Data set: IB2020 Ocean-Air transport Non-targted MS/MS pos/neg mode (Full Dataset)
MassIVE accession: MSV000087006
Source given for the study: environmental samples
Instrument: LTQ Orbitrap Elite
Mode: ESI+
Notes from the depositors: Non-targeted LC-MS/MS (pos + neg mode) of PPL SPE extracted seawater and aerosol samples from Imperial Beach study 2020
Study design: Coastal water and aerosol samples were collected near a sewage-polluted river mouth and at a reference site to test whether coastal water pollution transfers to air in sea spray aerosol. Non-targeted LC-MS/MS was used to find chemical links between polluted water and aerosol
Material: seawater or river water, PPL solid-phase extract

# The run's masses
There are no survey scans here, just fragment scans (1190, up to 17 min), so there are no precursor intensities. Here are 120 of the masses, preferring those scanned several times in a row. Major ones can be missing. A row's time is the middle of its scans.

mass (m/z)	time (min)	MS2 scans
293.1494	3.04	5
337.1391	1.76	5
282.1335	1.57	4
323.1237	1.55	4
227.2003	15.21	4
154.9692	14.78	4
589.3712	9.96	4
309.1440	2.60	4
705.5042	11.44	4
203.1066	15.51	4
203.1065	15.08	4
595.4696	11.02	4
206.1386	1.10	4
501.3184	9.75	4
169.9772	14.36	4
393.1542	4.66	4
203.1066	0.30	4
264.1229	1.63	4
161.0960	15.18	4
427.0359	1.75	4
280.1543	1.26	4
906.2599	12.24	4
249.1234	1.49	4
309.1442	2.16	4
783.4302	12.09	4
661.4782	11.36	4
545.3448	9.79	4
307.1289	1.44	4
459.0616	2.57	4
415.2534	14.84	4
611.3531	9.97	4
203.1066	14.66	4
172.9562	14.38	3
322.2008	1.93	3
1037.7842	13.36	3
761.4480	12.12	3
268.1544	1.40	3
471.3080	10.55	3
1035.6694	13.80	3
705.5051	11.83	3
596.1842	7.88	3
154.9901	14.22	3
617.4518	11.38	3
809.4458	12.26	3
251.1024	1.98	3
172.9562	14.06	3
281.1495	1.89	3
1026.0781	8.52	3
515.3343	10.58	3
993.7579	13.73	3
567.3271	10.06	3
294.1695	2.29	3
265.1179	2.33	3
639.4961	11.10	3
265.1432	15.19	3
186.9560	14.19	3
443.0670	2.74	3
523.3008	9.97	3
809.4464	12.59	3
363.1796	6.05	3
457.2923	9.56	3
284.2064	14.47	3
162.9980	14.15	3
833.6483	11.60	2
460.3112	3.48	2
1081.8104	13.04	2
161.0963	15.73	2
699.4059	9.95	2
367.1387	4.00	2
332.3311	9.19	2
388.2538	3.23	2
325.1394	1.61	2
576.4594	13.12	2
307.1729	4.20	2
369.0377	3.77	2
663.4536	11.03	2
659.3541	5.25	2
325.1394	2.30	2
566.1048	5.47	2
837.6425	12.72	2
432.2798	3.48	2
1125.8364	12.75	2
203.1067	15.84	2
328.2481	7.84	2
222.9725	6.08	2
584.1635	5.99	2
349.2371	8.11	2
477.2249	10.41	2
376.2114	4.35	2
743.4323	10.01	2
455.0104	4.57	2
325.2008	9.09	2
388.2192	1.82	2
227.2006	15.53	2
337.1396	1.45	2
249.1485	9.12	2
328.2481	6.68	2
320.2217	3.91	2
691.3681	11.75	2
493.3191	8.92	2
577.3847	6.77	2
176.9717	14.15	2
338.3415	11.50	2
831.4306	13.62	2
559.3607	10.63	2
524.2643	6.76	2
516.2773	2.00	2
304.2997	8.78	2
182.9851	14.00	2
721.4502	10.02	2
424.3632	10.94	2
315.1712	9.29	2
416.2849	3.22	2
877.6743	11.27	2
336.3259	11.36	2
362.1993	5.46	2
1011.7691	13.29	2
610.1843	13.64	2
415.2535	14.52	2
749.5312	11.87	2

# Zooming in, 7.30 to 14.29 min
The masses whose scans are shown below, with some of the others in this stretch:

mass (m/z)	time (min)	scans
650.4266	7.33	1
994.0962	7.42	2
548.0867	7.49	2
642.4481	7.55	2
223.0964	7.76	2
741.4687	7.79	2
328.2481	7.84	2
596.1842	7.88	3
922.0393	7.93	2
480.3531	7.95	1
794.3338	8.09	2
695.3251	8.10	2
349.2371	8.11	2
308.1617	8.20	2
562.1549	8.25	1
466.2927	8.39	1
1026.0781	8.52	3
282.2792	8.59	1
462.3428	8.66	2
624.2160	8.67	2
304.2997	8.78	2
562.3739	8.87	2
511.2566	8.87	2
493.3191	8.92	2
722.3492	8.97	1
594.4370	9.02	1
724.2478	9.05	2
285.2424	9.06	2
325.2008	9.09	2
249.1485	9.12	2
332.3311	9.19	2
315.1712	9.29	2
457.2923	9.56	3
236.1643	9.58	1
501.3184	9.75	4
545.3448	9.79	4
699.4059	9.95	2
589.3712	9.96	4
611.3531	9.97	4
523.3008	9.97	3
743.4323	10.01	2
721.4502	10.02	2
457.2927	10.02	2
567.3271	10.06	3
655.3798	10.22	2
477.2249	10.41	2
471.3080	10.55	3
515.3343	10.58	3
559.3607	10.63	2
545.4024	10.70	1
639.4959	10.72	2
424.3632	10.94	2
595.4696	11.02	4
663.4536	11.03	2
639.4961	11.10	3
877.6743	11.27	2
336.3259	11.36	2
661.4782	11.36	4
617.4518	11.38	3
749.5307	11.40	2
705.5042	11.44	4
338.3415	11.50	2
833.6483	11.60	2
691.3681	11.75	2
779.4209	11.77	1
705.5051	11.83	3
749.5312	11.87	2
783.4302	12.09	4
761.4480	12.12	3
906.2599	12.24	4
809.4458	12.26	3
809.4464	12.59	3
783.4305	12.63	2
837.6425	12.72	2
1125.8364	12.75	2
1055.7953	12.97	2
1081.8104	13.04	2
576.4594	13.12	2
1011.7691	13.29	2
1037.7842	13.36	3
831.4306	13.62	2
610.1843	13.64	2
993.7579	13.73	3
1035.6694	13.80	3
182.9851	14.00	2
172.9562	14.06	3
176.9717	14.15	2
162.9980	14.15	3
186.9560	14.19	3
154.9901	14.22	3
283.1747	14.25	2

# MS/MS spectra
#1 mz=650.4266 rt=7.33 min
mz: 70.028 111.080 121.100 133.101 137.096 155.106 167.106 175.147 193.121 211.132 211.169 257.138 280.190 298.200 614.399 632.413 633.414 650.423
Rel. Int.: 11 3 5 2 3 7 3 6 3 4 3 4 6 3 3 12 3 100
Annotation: Best ion formula, uncertain: C36H60NO9+.
Peak assignments: 70.028 C3H4NO+; 111.080 C7H11O+; 121.100 C9H13+; 133.101 C10H13+; 137.096 C9H13O+; 155.106 C9H15O2+; 167.106 C10H15O2+; 175.147 C13H19+; 193.121 C12H17O2+; 211.132 C12H19O3+; 211.169 C13H23O2+; 257.138 C13H21O5+; 280.190 C16H26NO3+; 298.200 C16H28NO4+; 632.413 C36H58NO8+ (loss of H2O); 650.423 C36H60NO9+ precursor

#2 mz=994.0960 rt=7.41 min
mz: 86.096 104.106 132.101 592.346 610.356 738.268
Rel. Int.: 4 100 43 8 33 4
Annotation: Low-mass fragments fit 132.101 C6H14NO2+, 104.106 C5H14NO+. Often a marker: 104.106 (choline); isomers are possible.

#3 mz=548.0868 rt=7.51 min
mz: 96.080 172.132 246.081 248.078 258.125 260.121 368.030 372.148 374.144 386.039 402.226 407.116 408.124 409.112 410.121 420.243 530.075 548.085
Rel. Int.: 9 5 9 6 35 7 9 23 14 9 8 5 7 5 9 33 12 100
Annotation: Mass differences fit H2O to 530.075. Low-mass fragments fit 172.132 C9H18NO2+, 96.080 C6H10N+.

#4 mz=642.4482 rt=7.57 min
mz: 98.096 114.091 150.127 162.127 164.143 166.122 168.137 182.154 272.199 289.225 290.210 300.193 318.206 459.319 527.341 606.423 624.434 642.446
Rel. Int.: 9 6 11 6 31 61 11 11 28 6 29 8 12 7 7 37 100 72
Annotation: Best ion formula, uncertain: C37H60N3O6+.
Peak assignments: 98.096 C6H12N+; 114.091 C6H12NO+; 150.127 C10H16N+; 162.127 C11H16N+; 164.143 C11H18N+; 166.122 C10H16NO+; 168.137 C10H18NO+; 182.154 C11H20NO+; 272.199 C18H26NO+; 289.225 C18H29N2O+; 290.210 C18H28NO2+; 300.193 C19H26NO2+; 318.206 C19H28NO3+; 459.319 C27H43N2O4+; 606.423 C37H56N3O4+ (loss of 2 H2O); 624.434 C37H58N3O5+ (loss of H2O); 642.446 C37H60N3O6+ precursor

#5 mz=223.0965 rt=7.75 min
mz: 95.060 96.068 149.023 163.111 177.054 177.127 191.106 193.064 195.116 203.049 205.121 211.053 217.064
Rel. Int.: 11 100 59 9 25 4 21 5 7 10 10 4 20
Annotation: The ion is C12H15O4+.

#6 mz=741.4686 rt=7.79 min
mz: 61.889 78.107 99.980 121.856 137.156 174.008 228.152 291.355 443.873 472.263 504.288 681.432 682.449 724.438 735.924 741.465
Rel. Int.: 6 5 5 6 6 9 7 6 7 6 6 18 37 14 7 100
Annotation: Best ion formula, uncertain: C45H66NaO7+. This scan alone may not settle the call.

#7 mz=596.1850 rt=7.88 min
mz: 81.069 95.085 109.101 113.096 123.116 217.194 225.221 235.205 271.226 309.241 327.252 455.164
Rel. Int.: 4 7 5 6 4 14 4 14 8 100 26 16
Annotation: Mass differences fit C2H8NO4P to 455.164. Low-mass fragments fit 113.096 C7H13O+, 95.085 C7H11+. Tentative formulas, best first: C22H35N3O14P+ 0.08.

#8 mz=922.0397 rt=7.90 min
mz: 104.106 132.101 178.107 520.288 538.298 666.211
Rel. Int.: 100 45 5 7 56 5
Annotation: Low-mass fragments fit 132.101 C6H14NO2+, 104.106 C5H14NO+. Often a marker: 104.106 (choline); isomers are possible.

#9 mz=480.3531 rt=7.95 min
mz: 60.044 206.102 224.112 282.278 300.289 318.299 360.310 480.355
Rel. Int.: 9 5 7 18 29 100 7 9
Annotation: The ion is C24H50NO8+.
Peak assignments: 60.044 C2H6NO+; 206.102 C8H16NO5+; 224.112 C8H18NO6+; 282.278 C18H36NO+; 300.289 C18H38NO2+; 318.299 C18H40NO3+; 360.310 C20H42NO4+; 480.355 C24H50NO8+ precursor

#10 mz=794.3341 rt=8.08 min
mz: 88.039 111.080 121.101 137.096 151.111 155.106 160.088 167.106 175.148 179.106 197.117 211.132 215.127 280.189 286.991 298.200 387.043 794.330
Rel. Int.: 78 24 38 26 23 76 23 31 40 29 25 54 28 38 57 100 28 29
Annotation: Low-mass fragments fit 155.106 C9H15O2+, 151.111 C10H15O+, 137.096 C9H13O+, 121.101 C9H13+, 111.080 C7H11O+, 88.039 C3H6NO2+.

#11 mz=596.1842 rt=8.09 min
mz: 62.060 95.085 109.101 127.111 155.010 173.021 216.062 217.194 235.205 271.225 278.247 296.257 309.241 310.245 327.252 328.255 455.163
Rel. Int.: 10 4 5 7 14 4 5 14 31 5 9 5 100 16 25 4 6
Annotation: Low-mass fragments fit 127.111 C8H15O+, 62.060 C2H8NO+.

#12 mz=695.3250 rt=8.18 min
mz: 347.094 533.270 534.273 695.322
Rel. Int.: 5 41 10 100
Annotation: Best ion formula, uncertain: C33H52NaO14+.
Peak assignments: 347.094 C12H20NaO10+; 533.270 C27H42NaO9+; 695.322 C33H52NaO14+ precursor

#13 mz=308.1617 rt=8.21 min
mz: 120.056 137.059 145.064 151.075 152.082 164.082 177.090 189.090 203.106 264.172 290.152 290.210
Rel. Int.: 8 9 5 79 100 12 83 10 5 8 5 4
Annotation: Low-mass fragments fit 137.059 C8H9O2+. Tentative formulas, best first: C13H27NO5P+ 0.16.

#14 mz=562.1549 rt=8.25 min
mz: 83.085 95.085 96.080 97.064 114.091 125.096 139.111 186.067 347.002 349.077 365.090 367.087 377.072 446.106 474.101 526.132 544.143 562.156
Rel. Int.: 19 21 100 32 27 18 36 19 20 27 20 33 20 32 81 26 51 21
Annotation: Formula only (level 4): ion C26H28NO13+; adduct uncertain.
Peak assignments: 83.085 C6H11+; 95.085 C7H11+; 96.080 C6H10N+; 97.064 C6H9O+; 114.091 C6H12NO+; 125.096 C8H13O+; 139.111 C9H15O+; 186.067 C12H10O2+•; 349.077 C16H15NO8+•; 367.087 C16H17NO9+•; 377.072 C17H15NO9+•; 446.106 C21H20NO10+; 474.101 C22H20NO11+ (loss of C4H8O2); 526.132 C26H24NO11+ (loss of 2 H2O); 544.143 C26H26NO12+ (loss of H2O); 562.156 C26H28NO13+ precursor

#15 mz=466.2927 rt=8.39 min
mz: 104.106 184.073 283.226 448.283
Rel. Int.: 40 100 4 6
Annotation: Level 3: LPC 14:1 | C22H44NO7P | [M+H]+. Double-bond position and branching are not determined.
Peak assignments: 104.106 C5H14NO+; 184.073 C5H15NO4P+

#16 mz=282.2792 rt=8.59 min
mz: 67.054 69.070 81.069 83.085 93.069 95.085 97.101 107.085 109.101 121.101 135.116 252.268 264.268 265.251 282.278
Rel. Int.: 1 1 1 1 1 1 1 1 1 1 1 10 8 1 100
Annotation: The ion is C18H36NO+.
Peak assignments: 67.054 C5H7+; 69.070 C5H9+; 81.069 C6H9+; 83.085 C6H11+; 93.069 C7H9+; 95.085 C7H11+; 97.101 C7H13+; 107.085 C8H11+; 109.101 C8H13+; 121.101 C9H13+; 135.116 C10H15+; 252.268 C17H34N+ (loss of CH2O); 264.268 C18H34N+ (loss of H2O); 265.251 C18H33O+ (loss of NH3); 282.278 C18H36NO+ precursor

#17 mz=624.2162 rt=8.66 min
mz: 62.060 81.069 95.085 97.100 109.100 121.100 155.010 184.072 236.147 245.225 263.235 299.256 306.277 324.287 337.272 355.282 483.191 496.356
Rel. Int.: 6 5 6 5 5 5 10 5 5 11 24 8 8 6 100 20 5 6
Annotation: Low-mass fragments fit 95.085 C7H11+, 62.060 C2H8NO+.

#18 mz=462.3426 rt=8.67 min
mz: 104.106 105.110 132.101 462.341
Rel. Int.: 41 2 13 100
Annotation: Tentatively LDGCC 14:0, CCCCCCCCCCCCCC(=O)OCC(O)COC(OCC[N+](C)(C)C)C(=O)[O-] or a related isomer (C24H47NO7, [M+H]+).
Peak assignments: 104.106 C5H14NO+; 132.101 C6H14NO2+; 462.341 C24H48NO7+ precursor

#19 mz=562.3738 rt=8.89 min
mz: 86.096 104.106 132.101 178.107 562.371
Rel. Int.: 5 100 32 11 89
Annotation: Tentatively LDGCC 22:6, CCC=CCC=CCC=CCC=CCC=CCC=CCCC(=O)OCC(O)COC(OCC[N+](C)(C)C)C(=O)[O-] or a related isomer (C32H51NO7, [M+H]+).
Peak assignments: 86.096 C5H12N+; 104.106 C5H14NO+; 132.101 C6H14NO2+; 178.107 C7H16NO4+; 562.371 C32H52NO7+ precursor

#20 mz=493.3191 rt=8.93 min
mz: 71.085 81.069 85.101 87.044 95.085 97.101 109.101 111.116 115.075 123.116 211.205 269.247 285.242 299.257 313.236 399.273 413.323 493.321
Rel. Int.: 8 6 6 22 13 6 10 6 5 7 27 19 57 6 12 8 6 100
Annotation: Tentative formulas, best first: C25H49O7S+ 0.82. If right, neutral C25H48O7S, [M+H]+. Assuming C25H49O7S+: peaks explained: 413.323 C24H45O5+, 399.273 C22H39O6+, 313.236 C18H33O4+, 299.257 C18H35O3+, 285.242 C17H33O3+, 269.247 C17H33O2+, 211.205 C14H27O+, 123.116 C9H15+, 115.075 C6H11O2+, 111.116 C8H15+, 109.101 C8H13+, 97.101 C7H13+, 95.085 C7H11+, 87.044 C4H7O2+, 85.101 C6H13+, 81.069 C6H9+, 71.085 C5H11+.

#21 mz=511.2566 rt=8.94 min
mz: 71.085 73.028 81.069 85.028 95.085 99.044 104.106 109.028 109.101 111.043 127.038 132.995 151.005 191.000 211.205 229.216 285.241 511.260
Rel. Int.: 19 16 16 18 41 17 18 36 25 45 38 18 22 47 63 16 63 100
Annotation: Low-mass fragments fit 127.038 C6H7O3+, 111.043 C6H7O2+, 109.101 C8H13+, 109.028 C6H5O2+, 104.106 C5H14NO+, 99.044 C5H7O2+, 95.085 C7H11+, 85.028 C4H5O2+, 81.069 C6H9+, 73.028 C3H5O2+, 71.085 C5H11+. Often a marker: 104.106 (choline); isomers are possible.

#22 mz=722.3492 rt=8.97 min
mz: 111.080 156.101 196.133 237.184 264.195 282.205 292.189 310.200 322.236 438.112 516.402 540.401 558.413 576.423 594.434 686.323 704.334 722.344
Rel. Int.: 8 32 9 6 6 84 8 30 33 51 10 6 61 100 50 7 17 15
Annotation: Mass differences fit H2O to 704.334. Low-mass fragments fit 156.101 C8H14NO2+, 111.080 C7H11O+.

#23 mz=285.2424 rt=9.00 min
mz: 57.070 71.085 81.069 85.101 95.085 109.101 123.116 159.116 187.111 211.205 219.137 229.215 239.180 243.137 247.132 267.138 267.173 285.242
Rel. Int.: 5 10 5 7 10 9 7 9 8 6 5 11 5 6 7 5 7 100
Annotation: The ion is C17H33O3+.

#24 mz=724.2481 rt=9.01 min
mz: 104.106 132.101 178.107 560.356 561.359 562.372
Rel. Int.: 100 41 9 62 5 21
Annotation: Low-mass fragments fit 132.101 C6H14NO2+, 104.106 C5H14NO+. Often a marker: 104.106 (choline); isomers are possible.

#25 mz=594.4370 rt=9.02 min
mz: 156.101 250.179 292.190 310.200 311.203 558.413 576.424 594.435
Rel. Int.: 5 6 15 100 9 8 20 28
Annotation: Best ion formula, uncertain: C34H60NO7+.
Peak assignments: 156.101 C8H14NO2+; 250.179 C15H24NO2+; 292.190 C17H26NO3+; 310.200 C17H28NO4+; 558.413 C34H56NO5+ (loss of 2 H2O); 576.424 C34H58NO6+ (loss of H2O); 594.435 C34H60NO7+ precursor

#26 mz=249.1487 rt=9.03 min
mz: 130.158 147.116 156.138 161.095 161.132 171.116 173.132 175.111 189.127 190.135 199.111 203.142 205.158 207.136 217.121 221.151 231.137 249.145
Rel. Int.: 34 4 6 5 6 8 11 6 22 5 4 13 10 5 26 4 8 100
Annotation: Mass differences fit CH4O to 217.121, CO2 to 205.158, CH2O2 to 203.142, C2H4O2 to 189.127. Low-mass fragments fit 173.132 C13H17+, 171.116 C13H15+, 161.132 C12H17+, 156.138 C9H18NO+, 147.116 C11H15+, 130.158 C8H20N+.

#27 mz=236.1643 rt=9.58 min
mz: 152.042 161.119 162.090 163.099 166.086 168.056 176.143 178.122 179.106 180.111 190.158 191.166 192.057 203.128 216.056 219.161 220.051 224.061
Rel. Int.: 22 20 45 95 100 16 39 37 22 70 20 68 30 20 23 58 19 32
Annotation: Mass differences fit CH2O2 to 190.158, C2H4O2 to 176.143. Low-mass fragments fit 166.086 C9H12NO2+.

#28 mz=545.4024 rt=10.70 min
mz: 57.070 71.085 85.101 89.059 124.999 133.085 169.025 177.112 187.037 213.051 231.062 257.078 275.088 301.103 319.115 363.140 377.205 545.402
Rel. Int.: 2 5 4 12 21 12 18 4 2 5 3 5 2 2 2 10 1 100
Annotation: Ion C28H58NaO8+, likely [M+Na]+ of C28H58O8; structure open. Another ion of the same compound would help confirm this.
Peak assignments: 57.070 C4H9+; 71.085 C5H11+; 85.101 C6H13+; 545.402 C28H58NaO8+ precursor

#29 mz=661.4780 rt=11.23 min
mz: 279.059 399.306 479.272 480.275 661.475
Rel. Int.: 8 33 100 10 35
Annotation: Ion C34H71NaO8P+, likely [M+Na]+ of C34H71O8P; structure open. Another ion of the same compound would help confirm this.
Peak assignments: 279.059 C8H17NaO7P+; 399.306 C21H44NaO5+; 479.272 C21H45NaO8P+; 661.475 C34H71NaO8P+ precursor

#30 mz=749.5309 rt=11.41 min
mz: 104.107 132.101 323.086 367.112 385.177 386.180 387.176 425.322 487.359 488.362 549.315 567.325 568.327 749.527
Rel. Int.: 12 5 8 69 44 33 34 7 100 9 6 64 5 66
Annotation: Low-mass fragments fit 132.101 C6H14NO2+, 104.107 C5H14NO+.

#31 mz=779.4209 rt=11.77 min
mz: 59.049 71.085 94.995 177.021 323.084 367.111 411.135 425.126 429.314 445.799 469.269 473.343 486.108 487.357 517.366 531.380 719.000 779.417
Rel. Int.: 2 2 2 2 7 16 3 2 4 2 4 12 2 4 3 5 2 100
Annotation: Low-mass fragments fit 71.085 C5H11+, 59.049 C3H7O+.

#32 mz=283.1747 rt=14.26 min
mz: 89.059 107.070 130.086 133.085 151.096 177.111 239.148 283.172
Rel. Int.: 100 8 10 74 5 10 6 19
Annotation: [M+H]+, C12H26O7, OCCOCCOCCOCCOCCOCCO, Hexaethylene glycol [level 2].
Peak assignments: 89.059 C4H9O2+; 133.085 C6H13O3+; 151.096 C6H15O4+; 177.111 C8H17O4+; 239.148 C10H23O6+ (loss of C2H4O); 283.172 C12H27O7+ precursor

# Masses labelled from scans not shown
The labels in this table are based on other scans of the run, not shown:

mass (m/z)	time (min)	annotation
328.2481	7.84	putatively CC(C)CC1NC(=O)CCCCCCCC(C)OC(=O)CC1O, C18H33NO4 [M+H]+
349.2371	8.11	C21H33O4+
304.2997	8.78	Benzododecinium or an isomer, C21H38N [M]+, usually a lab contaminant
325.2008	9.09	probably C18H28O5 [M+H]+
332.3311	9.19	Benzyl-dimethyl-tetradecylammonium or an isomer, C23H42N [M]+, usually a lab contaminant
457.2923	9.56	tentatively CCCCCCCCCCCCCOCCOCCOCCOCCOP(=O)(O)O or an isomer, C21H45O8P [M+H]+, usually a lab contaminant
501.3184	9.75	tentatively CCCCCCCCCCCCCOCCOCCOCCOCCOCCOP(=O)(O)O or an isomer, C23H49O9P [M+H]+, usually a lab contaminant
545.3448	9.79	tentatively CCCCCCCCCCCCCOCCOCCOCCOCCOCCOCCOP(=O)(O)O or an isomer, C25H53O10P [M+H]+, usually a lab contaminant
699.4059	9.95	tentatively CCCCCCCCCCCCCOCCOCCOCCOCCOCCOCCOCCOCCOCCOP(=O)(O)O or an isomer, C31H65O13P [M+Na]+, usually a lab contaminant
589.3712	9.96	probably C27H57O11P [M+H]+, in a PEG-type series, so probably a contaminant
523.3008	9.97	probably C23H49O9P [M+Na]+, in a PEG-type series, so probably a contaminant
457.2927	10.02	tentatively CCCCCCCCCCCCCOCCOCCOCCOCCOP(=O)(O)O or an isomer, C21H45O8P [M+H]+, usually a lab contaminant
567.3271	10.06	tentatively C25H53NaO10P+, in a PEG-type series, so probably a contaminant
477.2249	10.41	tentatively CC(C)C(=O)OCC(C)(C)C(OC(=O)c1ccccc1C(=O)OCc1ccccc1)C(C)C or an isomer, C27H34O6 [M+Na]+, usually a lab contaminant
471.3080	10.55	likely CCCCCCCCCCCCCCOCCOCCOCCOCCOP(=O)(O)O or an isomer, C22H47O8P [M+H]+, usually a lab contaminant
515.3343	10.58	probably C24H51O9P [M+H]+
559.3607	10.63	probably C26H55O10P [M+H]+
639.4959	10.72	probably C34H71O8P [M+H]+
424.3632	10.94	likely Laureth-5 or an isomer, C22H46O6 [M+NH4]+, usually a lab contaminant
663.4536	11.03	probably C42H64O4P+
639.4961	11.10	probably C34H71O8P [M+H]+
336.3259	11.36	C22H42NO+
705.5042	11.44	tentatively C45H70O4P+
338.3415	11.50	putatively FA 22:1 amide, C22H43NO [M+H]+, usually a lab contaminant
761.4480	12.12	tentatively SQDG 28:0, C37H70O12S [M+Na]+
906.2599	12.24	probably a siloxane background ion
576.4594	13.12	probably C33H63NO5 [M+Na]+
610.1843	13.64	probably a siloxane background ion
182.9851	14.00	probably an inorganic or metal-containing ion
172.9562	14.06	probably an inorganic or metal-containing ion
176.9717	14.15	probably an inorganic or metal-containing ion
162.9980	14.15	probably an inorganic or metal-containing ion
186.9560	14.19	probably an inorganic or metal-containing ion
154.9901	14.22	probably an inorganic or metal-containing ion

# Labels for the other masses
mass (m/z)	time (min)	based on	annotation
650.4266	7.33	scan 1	tentatively C36H60NO9+
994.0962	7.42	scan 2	unassigned
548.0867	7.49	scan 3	unassigned
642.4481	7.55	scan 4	tentatively C37H60N3O6+
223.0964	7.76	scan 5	probably C12H15O4+
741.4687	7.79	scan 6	tentatively C45H66NaO7+
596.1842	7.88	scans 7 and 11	unassigned
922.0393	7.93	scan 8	unassigned
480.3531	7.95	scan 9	C24H50NO8+
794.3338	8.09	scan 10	unassigned
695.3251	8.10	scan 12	tentatively C33H52NaO14+
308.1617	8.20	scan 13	unassigned
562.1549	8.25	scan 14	C26H28NO13+
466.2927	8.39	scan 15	LPC 14:1, C22H44NO7P [M+H]+
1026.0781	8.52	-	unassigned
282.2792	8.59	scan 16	C18H36NO+
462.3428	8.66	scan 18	tentatively LDGCC 14:0 or an isomer, C24H47NO7 [M+H]+
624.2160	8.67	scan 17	unassigned
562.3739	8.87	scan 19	tentatively LDGCC 22:6 or an isomer, C32H51NO7 [M+H]+
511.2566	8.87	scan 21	unassigned
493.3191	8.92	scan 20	unassigned
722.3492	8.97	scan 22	unassigned
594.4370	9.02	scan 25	tentatively C34H60NO7+
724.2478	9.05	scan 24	unassigned
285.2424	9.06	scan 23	probably C17H33O3+
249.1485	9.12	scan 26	unassigned
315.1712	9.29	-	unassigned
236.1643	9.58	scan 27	unassigned
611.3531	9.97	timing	probably [M+Na]+ of the molecule that gives 589.3712 (C27H57O11P), in a PEG-type series, so probably a contaminant
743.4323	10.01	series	probably a PEG-type polymer or detergent, one of a series with steps of C2H4O
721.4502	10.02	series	probably a PEG-type polymer or detergent, one of a series with steps of C2H4O
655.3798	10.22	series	probably a PEG-type polymer or detergent, one of a series with steps of C2H4O
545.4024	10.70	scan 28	probably C28H58O8 [M+Na]+
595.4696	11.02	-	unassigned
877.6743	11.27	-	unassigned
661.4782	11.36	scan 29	probably C34H71O8P [M+Na]+
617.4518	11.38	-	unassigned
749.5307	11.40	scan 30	unassigned
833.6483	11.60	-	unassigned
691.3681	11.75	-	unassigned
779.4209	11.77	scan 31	unassigned
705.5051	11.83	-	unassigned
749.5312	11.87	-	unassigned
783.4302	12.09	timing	probably [M+2Na-H]+ of the molecule that gives 761.4480 (tentatively SQDG 28:0)
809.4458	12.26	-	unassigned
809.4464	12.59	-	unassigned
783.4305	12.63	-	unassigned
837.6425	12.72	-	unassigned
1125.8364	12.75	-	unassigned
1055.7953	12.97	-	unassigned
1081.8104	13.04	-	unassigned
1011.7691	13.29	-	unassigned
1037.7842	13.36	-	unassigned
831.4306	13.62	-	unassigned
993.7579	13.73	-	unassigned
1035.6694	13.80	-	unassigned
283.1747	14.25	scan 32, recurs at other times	putatively Hexaethylene glycol, C12H26O7 [M+H]+, usually a lab contaminant (perhaps background, or a peak's tail)

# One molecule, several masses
- At 9.96 min, 2 masses probably come from one molecule, C27H57O11P, in a PEG-type series, so probably a contaminant: 589.3712 [M+H]+ and 611.3531 [M+Na]+.
- At 12.12 min, 2 masses probably come from one molecule, tentatively SQDG 28:0 (C37H70O12S): 761.4480 [M+Na]+ and 783.4302 [M+2Na-H]+.